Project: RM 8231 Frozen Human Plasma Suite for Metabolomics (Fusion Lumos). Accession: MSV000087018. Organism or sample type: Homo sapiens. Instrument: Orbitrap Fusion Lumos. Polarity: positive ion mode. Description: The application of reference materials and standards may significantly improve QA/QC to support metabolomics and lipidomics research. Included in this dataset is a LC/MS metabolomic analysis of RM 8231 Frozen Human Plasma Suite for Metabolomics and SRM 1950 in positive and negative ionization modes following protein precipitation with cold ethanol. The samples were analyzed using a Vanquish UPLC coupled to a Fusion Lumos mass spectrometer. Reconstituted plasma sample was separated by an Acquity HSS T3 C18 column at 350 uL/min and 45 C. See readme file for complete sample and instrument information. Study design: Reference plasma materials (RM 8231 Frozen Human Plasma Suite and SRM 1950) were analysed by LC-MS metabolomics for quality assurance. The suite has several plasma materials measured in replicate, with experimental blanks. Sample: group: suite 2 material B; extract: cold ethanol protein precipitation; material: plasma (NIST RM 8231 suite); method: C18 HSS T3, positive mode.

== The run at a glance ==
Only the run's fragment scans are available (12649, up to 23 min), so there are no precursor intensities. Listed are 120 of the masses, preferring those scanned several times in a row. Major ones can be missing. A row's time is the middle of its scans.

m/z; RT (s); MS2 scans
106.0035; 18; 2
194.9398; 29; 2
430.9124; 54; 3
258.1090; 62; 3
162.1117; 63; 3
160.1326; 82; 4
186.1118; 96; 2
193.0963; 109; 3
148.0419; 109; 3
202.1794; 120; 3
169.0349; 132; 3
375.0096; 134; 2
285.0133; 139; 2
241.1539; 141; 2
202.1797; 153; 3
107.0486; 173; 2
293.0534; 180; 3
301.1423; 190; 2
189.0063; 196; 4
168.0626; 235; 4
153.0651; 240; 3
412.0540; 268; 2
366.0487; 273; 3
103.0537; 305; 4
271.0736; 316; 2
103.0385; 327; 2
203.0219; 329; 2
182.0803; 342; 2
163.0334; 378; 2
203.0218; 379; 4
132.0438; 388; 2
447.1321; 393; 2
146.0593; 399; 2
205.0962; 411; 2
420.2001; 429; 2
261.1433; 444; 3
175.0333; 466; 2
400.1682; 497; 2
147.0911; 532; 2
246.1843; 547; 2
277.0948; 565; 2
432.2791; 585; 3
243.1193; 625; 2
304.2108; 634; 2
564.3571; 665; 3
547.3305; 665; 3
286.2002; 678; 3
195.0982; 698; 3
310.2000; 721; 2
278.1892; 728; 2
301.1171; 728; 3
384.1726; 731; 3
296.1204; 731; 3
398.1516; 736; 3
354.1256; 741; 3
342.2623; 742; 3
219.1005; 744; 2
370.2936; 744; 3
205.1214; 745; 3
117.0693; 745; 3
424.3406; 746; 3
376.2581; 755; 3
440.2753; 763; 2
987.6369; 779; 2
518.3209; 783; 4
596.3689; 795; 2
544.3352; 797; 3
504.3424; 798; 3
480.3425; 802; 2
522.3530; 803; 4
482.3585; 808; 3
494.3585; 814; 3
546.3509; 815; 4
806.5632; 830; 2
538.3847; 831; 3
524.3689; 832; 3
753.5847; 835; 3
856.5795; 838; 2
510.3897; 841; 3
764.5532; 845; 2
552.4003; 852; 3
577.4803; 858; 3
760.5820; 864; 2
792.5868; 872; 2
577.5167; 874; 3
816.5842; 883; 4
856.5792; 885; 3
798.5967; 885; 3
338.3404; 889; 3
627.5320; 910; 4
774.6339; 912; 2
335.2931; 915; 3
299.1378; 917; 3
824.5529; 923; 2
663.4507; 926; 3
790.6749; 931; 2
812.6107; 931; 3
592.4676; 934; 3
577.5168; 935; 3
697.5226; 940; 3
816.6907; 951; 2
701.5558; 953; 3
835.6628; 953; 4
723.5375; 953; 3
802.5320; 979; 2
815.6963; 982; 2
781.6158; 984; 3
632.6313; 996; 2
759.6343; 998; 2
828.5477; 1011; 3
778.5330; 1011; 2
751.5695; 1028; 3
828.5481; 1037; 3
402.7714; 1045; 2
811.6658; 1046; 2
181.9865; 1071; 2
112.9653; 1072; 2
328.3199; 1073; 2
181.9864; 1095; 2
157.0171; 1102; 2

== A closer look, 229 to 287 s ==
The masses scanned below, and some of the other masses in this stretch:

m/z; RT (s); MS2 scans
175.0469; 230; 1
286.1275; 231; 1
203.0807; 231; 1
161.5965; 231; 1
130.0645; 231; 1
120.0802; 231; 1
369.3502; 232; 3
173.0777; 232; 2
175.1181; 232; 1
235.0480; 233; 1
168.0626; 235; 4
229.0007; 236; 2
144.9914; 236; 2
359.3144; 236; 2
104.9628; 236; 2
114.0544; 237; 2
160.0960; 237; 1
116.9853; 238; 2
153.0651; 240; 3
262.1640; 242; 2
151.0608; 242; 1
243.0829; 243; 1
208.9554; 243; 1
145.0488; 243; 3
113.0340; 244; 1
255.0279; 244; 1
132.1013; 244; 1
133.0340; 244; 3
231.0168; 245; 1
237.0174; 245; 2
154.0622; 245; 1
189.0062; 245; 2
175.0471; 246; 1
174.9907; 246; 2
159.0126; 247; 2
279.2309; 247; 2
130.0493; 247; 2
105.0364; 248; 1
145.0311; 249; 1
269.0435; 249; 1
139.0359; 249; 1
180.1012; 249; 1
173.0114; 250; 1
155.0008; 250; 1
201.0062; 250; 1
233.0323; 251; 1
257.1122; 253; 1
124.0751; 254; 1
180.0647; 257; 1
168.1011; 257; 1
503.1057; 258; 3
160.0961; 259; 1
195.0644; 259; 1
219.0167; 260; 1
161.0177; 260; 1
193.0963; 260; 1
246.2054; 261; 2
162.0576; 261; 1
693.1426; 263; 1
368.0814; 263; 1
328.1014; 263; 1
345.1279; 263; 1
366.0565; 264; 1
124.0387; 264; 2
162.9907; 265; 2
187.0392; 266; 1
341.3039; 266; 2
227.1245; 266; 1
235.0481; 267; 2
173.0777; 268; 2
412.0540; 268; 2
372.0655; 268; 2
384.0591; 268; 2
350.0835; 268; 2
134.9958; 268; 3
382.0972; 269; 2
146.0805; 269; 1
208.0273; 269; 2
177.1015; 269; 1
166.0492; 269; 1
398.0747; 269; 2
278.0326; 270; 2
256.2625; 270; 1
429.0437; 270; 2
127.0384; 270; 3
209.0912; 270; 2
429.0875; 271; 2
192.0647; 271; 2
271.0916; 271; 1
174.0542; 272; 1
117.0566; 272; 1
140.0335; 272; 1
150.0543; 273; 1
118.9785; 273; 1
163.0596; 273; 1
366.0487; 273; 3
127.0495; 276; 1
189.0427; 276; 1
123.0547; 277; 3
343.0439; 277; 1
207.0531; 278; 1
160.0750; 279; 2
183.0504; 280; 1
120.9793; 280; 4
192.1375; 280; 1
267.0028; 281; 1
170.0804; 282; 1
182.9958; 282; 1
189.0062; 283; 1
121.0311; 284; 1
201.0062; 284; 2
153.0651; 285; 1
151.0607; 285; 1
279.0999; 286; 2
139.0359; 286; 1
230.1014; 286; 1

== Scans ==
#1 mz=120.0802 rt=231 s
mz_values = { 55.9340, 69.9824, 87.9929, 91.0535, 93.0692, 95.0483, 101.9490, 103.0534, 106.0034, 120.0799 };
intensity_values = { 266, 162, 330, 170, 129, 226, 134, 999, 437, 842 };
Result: The ion is C8H10N+.

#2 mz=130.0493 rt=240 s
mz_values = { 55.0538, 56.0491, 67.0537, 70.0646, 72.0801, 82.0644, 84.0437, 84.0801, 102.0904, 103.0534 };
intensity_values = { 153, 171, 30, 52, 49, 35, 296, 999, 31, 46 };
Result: C5H8NO3+; most likely C5H7NO3 as [M+H]+. No structure assigned. Some main peaks are unassigned, so the spectrum may be mixed.

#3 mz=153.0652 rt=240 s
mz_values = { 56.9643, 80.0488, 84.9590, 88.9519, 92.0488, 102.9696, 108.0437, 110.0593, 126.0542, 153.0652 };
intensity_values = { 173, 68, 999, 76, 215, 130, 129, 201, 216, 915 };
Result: C7H9N2O2+; most likely C7H8N2O2 as [M+H]+. No structure assigned.

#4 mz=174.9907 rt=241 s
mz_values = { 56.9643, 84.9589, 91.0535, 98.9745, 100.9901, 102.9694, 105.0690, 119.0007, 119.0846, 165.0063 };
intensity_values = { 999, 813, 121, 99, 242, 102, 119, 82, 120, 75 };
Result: Precursor loses C2H2O3 to 100.9901. Formula: undetermined. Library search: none.

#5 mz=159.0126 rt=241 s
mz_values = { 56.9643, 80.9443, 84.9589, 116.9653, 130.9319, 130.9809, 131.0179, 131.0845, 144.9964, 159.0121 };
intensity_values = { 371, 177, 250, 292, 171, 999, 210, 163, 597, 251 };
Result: Precursor loses CO to 131.0179, C2H4 to 130.9809, C3H6 to 116.9653. Formula: undetermined. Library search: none.

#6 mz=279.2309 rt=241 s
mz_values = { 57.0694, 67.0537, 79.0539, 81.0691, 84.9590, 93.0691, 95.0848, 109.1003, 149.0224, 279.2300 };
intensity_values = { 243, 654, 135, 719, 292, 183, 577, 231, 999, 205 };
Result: The ion is C18H31O2+. Class: Fatty Acyls.
Peak formulas, by exact mass: 279.2300: C18H31O2+ precursor | 109.1003: C8H13+ (loss of C10H18O2) | 95.0848: C7H11+ (loss of C11H20O2) | 93.0691: C7H9+ (loss of C11H22O2) | 81.0691: C6H9+ (loss of C12H22O2) | 79.0539: C6H7+ | 67.0537: C5H7+ | 57.0694: C4H9+

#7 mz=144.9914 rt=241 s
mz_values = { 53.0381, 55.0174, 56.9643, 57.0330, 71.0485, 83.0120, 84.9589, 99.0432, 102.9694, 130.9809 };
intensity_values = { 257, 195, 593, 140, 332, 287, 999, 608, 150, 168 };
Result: By mass alone: 83.0120 C4H3O2+. Formula: undetermined. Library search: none.

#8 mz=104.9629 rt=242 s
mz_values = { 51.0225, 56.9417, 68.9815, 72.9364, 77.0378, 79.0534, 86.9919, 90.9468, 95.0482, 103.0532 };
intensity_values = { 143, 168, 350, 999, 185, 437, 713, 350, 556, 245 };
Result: Likely inorganic or metal-containing ion. This scan alone may not settle the call.

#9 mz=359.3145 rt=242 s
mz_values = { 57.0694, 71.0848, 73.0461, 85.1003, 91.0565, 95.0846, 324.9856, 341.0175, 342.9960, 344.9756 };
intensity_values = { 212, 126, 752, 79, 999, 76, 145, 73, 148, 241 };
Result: The ion is C21H43O4+. Some main peaks are unassigned, so the spectrum may be mixed.

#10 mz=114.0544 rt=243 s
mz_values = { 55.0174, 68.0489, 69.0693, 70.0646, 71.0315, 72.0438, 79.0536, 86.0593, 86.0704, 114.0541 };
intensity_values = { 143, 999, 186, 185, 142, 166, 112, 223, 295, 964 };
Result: C5H8NO2+; most likely C5H7NO2 as [M+H]+. No structure assigned.
Peak formulas, by exact mass: 114.0541: C5H8NO2+ precursor | 86.0593: C4H8NO+ (loss of CO) | 72.0438: C3H6NO+ (loss of C2H2O) | 70.0646: C4H8N+ (loss of CO2) | 68.0489: C4H6N+ (loss of CH2O2) | 55.0174: C3H3O+ (loss of C2H5NO)

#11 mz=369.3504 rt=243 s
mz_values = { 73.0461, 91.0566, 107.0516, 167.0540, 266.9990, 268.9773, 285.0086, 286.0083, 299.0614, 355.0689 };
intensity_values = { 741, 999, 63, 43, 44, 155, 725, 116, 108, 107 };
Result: Likely siloxane background ion.

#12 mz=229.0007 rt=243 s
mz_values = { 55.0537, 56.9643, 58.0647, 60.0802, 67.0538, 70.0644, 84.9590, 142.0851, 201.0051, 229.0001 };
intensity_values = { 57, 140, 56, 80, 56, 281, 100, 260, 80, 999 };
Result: Precursor loses CO to 201.0051. Formula: undetermined. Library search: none.

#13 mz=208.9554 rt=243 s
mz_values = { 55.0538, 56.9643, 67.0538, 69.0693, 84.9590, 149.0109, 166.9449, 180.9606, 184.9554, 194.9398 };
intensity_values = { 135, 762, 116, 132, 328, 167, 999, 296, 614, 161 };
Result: Precursor loses CO to 180.9606, C2H2O to 166.9449. Formula: undetermined. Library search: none.

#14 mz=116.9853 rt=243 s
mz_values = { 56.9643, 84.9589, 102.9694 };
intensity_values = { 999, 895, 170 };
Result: Likely inorganic or metal-containing ion.

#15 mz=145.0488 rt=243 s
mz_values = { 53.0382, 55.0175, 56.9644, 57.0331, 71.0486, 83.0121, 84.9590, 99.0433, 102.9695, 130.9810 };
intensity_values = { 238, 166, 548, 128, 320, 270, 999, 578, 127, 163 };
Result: The ion is C6H9O4+. Some main peaks are unassigned, so the spectrum may be mixed.

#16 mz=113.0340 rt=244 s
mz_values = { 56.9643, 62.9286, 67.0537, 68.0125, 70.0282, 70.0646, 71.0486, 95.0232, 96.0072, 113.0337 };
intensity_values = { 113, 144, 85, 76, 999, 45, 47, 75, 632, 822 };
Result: [M+H]+ of C4H4N2O2; best candidate, uncertain: Uracil, O=c1cc[nH]c(=O)[nH]1. Class: Diazines.
Peak formulas, by exact mass: 113.0337: C4H5N2O2+ precursor | 96.0072: C4H2NO2+ (loss of NH3) | 95.0232: C4H3N2O+ (loss of H2O) | 70.0282: C3H4NO+ (loss of HNCO) | 68.0125: C3H2NO+ (loss of CH3NO)
Possible structures for C4H4N2O2 [M+H]+ (probability): Uracil, O=c1cc[nH]c(=O)[nH]1 0.61 | none of these 0.39

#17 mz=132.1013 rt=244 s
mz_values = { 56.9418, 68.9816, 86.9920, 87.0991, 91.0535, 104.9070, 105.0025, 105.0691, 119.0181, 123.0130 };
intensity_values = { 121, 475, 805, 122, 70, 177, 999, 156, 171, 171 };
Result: The ion is C6H14NO2+. This scan alone may not settle the call. Some main peaks are unassigned, so the spectrum may be mixed.

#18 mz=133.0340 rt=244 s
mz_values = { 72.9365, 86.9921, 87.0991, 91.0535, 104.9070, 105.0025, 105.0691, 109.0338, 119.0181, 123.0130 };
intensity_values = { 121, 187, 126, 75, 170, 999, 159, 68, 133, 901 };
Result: Reads as magnesium adduct ion (MgC3H9O4+).

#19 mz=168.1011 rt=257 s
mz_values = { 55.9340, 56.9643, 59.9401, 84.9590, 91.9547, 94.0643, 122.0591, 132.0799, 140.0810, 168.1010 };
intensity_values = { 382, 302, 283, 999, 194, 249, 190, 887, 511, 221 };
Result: Best ion formula, uncertain: C9H14NO2+. Some main peaks are unassigned, so the spectrum may be mixed.

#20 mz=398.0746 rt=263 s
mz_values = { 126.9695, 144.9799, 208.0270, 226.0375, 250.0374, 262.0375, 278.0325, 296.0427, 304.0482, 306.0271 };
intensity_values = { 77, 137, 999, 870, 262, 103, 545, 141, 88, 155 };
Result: Tentative formulas, best first: C13H22NO9P2+, score 0.26. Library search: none.

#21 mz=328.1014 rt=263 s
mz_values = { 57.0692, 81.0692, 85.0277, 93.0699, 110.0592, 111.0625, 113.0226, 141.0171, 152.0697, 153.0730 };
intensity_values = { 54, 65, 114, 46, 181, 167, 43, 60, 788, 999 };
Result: [M+H]+ of C14H17NO8; probably Acetaminophen glucuronide, CC(=O)Nc1ccc(OC2OC(C(=O)O)C(O)C(O)C2O)cc1 or a near isomer. Some main peaks are unassigned, so the spectrum may be mixed.

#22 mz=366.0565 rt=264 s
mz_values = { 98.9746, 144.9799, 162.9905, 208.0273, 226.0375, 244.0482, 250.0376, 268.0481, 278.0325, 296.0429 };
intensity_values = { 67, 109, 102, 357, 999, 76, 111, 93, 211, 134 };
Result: Appears at about the same time as scan 21, and the two masses fit one molecule, C14H17NO8, as [M+H]+ there and [M+K]+ here. [M+K]+ of C14H17NO8; probably Acetaminophen glucuronide, CC(=O)Nc1ccc(OC2OC(C(=O)O)C(O)C(O)C2O)cc1 or a near isomer. Class: Organooxygen compounds. This ion alone may not settle the call.
Peak formulas, by exact mass: 226.0375: C12H11KO2+• | 208.0273: C12H9KO+•

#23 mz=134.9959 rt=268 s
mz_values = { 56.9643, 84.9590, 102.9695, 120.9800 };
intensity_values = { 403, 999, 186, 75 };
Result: Reads as calcium adduct ion (CaC2H7O4+).

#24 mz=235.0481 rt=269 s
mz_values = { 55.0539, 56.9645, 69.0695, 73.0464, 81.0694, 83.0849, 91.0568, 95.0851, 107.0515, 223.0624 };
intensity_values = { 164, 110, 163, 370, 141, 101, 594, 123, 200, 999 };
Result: Likely metal adduct ion.

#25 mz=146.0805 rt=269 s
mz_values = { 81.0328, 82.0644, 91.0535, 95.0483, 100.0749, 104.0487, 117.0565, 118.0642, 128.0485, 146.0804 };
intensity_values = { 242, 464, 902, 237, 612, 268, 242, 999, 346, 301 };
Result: Best ion formula, uncertain: C6H12NO3+.

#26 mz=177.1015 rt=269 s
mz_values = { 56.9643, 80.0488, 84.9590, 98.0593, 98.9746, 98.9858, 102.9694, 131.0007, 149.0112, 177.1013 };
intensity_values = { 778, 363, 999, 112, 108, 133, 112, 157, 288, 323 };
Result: The ion is C10H13N2O+. Some main peaks are unassigned, so the spectrum may be mixed.

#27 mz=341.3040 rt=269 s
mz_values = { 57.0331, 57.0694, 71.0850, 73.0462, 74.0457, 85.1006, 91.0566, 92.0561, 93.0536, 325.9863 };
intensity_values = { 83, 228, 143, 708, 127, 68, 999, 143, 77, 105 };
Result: The ion is C21H41O3+. This scan alone may not settle the call. Some main peaks are unassigned, so the spectrum may be mixed.

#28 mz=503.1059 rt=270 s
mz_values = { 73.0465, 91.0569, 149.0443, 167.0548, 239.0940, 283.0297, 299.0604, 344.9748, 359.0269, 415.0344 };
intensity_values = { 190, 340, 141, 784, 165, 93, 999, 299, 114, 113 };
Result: Likely siloxane background ion.

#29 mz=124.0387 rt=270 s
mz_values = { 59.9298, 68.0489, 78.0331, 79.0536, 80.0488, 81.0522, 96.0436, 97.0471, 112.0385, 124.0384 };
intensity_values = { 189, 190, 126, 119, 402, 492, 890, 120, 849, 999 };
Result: C6H6NO2+; most likely C6H5NO2 as [M+H]+. No structure assigned.
Peak formulas, by exact mass: 124.0384: C6H6NO2+ precursor | 96.0436: C5H6NO+ (loss of CO) | 80.0488: C5H6N+ (loss of CO2) | 78.0331: C5H4N+ (loss of CH2O2) | 68.0489: C4H6N+ (loss of C2O2)

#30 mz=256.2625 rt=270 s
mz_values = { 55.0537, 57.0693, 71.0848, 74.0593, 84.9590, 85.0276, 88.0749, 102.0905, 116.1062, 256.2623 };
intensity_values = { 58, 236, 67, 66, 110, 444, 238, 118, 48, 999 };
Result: The ion is C16H34NO+. Class: Fatty Acyls.
Peak formulas, by exact mass: 256.2623: C16H34NO+ precursor | 116.1062: C6H14NO+ (loss of C10H20) | 102.0905: C5H12NO+ (loss of C11H22) | 88.0749: C4H10NO+ (loss of C12H24) | 74.0593: C3H8NO+ (loss of C13H26) | 71.0848: C5H11+ (loss of C11H23NO) | 57.0693: C4H9+ (loss of C12H25NO) | 55.0537: C4H7+

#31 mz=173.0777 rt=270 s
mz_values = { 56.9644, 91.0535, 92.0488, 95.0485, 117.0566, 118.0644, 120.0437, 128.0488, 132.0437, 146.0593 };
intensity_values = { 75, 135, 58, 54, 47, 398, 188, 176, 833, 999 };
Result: Best ion formula, uncertain: C6H14NaO4+. This ion alone may not settle the call. Some main peaks are unassigned, so the spectrum may be mixed.

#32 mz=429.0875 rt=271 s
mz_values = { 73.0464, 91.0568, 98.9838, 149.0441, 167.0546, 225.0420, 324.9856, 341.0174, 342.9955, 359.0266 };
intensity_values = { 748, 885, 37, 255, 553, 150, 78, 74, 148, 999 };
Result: Likely siloxane background ion.

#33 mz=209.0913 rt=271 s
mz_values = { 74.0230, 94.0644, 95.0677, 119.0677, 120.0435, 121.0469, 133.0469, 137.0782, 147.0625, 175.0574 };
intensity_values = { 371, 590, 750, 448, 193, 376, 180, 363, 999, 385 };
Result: The ion is C10H13N2O3+. Some main peaks are unassigned, so the spectrum may be mixed.

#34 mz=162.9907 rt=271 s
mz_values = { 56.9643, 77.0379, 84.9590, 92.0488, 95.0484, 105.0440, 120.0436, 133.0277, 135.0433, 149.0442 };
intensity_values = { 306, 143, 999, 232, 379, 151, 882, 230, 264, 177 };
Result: Reads as calcium adduct ion (CaC3H7O5+).

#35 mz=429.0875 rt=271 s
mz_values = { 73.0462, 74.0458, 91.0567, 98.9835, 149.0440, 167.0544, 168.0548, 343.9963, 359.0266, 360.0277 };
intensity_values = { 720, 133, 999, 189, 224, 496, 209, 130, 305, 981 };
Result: Likely siloxane background ion. This scan alone may not settle the call.

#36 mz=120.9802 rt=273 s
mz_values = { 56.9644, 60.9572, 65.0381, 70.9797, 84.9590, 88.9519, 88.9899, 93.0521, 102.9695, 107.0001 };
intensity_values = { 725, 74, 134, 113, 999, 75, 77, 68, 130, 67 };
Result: Reads as calcium adduct ion (CaCH5O4+).

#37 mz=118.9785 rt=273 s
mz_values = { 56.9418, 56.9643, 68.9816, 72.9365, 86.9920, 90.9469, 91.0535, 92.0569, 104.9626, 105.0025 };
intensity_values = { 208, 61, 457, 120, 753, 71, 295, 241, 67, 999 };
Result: Reads as iron adduct ion (FeC2H7O2+). This scan alone may not settle the call.

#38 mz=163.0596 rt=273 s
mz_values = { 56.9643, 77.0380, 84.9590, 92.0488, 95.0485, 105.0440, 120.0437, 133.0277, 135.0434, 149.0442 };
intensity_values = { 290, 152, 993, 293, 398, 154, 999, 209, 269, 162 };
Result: The ion is C6H11O5+. This ion alone may not settle the call. Some main peaks are unassigned, so the spectrum may be mixed.

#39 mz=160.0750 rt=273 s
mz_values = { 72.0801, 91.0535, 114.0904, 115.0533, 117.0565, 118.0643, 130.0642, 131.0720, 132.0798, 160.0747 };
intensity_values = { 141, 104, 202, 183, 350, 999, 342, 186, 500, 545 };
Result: [M+H]+ of C10H9NO; probably Indole-3-acetaldehyde, O=CCc1c[nH]c2ccccc12 or a near isomer.
Peak formulas, by exact mass: 160.0747: C10H10NO+ precursor | 132.0798: C9H10N+ (loss of CO) | 131.0720: C9H9N+• | 130.0642: C9H8N+ (loss of CH2O) | 118.0643: C8H8N+ (loss of C2H2O) | 117.0565: C8H7N+• | 115.0533: C9H7+ (loss of CH3NO) | 91.0535: C7H7+ (loss of C3H3NO)
Possible structures for C10H9NO [M+H]+ (probability): Indole-3-acetaldehyde, O=CCc1c[nH]c2ccccc12 0.19 | none of these 0.81

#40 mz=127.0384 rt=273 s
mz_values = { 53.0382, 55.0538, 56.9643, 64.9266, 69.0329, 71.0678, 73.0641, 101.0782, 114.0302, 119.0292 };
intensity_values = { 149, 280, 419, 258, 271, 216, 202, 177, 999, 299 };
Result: Precursor loses C2H2O3 to 53.0382. By mass alone: 69.0329 C4H5O+, 55.0538 C4H7+, 53.0382 C4H5+. Formula: undetermined. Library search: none.

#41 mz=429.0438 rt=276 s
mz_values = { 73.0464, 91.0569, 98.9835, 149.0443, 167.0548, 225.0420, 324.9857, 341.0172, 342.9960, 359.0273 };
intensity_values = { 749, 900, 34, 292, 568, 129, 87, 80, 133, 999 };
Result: Likely siloxane background ion.

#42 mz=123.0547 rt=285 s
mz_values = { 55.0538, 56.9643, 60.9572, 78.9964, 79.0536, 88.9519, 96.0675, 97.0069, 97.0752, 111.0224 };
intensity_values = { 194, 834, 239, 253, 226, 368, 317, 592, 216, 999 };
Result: The ion is C6H7N2O+. This scan alone may not settle the call. Some main peaks are unassigned, so the spectrum may be mixed.

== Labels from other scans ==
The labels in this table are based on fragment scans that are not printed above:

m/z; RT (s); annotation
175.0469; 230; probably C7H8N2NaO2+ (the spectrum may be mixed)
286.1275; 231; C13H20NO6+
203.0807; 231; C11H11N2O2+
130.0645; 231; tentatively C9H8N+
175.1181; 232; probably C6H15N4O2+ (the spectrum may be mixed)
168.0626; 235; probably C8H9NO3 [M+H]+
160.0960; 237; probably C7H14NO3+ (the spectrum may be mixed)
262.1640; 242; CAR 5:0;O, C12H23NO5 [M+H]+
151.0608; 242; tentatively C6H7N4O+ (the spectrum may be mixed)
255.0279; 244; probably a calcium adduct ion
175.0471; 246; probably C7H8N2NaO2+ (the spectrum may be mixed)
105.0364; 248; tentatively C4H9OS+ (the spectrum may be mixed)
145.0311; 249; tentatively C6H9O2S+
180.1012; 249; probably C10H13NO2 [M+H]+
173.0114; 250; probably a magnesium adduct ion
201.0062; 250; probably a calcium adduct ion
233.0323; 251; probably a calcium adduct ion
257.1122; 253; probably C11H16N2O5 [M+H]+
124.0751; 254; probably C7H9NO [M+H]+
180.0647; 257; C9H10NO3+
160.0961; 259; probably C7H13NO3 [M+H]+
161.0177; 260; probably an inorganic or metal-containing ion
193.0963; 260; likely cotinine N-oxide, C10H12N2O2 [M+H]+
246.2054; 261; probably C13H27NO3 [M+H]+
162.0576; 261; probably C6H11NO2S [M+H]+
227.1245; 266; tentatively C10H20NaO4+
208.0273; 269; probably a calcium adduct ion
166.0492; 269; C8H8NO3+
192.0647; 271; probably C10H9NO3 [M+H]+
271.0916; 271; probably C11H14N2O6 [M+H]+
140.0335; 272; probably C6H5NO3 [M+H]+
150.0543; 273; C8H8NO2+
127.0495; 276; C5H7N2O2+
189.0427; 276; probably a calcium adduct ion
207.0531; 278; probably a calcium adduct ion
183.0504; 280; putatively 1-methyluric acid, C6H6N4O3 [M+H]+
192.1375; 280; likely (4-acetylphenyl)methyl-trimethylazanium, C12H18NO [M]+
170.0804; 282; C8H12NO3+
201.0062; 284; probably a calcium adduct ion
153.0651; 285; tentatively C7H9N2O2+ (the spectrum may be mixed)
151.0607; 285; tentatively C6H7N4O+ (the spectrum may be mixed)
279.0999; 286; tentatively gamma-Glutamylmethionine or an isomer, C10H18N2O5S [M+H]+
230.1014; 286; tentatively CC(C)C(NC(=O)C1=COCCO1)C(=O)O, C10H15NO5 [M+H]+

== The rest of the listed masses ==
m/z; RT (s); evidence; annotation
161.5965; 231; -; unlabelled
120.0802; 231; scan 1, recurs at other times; probably C8H10N+ (perhaps background, or a peak's tail)
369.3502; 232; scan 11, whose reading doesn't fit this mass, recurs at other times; unlabelled (perhaps background, or a peak's tail)
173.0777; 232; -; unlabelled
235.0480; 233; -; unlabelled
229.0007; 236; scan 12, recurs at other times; unlabelled (perhaps background, or a peak's tail)
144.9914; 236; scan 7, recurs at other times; unlabelled (perhaps background, or a peak's tail)
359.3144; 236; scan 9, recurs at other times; probably C21H43O4+ (the spectrum may be mixed) (perhaps background, or a peak's tail)
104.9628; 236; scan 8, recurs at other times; probably an inorganic or metal-containing ion (perhaps background, or a peak's tail)
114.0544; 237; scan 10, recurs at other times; probably C5H7NO2 [M+H]+ (perhaps background, or a peak's tail)
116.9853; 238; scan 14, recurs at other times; probably an inorganic or metal-containing ion (perhaps background, or a peak's tail)
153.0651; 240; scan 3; probably C7H8N2O2 [M+H]+
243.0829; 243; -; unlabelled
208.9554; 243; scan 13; unlabelled
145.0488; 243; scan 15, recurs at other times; probably C6H9O4+ (the spectrum may be mixed) (perhaps background, or a peak's tail)
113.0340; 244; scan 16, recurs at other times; tentatively Uracil, C4H4N2O2 [M+H]+ (perhaps background, or a peak's tail)
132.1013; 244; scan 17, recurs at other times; probably C6H14NO2+ (the spectrum may be mixed) (perhaps background, or a peak's tail)
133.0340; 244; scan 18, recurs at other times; probably a magnesium adduct ion (perhaps background, or a peak's tail)
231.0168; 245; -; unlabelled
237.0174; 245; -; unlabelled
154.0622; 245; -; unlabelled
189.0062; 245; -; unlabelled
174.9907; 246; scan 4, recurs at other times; unlabelled (perhaps background, or a peak's tail)
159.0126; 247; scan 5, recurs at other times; unlabelled (perhaps background, or a peak's tail)
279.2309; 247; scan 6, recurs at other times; C18H31O2+ (perhaps background, or a peak's tail)
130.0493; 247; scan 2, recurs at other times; probably C5H7NO3 [M+H]+ (the spectrum may be mixed) (perhaps background, or a peak's tail)
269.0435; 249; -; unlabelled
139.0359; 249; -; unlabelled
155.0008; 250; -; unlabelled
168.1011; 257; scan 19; tentatively C9H14NO2+ (the spectrum may be mixed)
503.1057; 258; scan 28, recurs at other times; probably a siloxane background ion (perhaps background, or a peak's tail)
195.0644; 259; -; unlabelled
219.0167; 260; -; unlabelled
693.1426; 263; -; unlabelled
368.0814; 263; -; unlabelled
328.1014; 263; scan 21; likely Acetaminophen glucuronide or an isomer, C14H17NO8 [M+H]+ (the spectrum may be mixed)
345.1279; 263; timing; probably [M+NH4]+ of the molecule that gives 328.1014 (likely Acetaminophen glucuronide or an isomer)
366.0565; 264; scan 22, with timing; probably [M+K]+ of the molecule that gives 328.1014 (likely Acetaminophen glucuronide or an isomer)
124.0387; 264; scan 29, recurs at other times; probably C6H5NO2 [M+H]+ (perhaps background, or a peak's tail)
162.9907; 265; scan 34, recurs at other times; probably a calcium adduct ion (perhaps background, or a peak's tail)
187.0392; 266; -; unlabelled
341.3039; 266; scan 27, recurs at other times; probably C21H41O3+ (the spectrum may be mixed) (perhaps background, or a peak's tail)
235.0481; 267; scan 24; probably a metal adduct ion
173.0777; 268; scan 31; tentatively C6H14NaO4+ (the spectrum may be mixed)
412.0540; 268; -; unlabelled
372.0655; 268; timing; probably [M+2Na-H]+ of the molecule that gives 328.1014 (likely Acetaminophen glucuronide or an isomer)
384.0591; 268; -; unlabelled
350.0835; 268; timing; probably [M+Na]+ of the molecule that gives 328.1014 (likely Acetaminophen glucuronide or an isomer)
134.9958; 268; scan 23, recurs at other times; probably a calcium adduct ion (perhaps background, or a peak's tail)
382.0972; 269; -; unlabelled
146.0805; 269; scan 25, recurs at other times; tentatively C6H12NO3+ (perhaps background, or a peak's tail)
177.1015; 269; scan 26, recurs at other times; probably C10H13N2O+ (the spectrum may be mixed) (perhaps background, or a peak's tail)
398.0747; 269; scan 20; unlabelled
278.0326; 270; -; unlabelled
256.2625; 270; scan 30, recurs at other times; C16H34NO+ (perhaps background, or a peak's tail)
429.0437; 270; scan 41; probably a siloxane background ion
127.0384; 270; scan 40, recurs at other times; unlabelled (perhaps background, or a peak's tail)
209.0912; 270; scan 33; probably C10H13N2O3+ (the spectrum may be mixed)
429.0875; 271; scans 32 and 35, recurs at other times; probably a siloxane background ion (perhaps background, or a peak's tail)
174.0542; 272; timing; probably [M+H-H2O]+ of the molecule that gives 192.0647 (C10H9NO3)
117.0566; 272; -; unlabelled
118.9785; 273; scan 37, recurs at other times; probably an iron adduct ion (perhaps background, or a peak's tail)
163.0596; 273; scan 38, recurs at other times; probably C6H11O5+ (the spectrum may be mixed) (perhaps background, or a peak's tail)
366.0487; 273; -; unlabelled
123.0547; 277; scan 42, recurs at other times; probably C6H7N2O+ (the spectrum may be mixed) (perhaps background, or a peak's tail)
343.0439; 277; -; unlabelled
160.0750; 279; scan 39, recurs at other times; likely Indole-3-acetaldehyde or an isomer, C10H9NO [M+H]+ (perhaps background, or a peak's tail)
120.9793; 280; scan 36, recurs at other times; probably a calcium adduct ion (perhaps background, or a peak's tail)
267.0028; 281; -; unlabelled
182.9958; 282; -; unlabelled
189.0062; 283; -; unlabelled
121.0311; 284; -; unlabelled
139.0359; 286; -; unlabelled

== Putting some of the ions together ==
- At 263 s, 5 masses probably come from one molecule, likely Acetaminophen glucuronide or an isomer (C14H17NO8): 328.1014 [M+H]+, 350.0835 [M+Na]+, 345.1279 [M+NH4]+, 366.0565 [M+K]+ and 372.0655 [M+2Na-H]+.
- At 271 s, 2 masses probably come from one molecule, C10H9NO3: 192.0647 [M+H]+ and 174.0542 [M+H-H2O]+.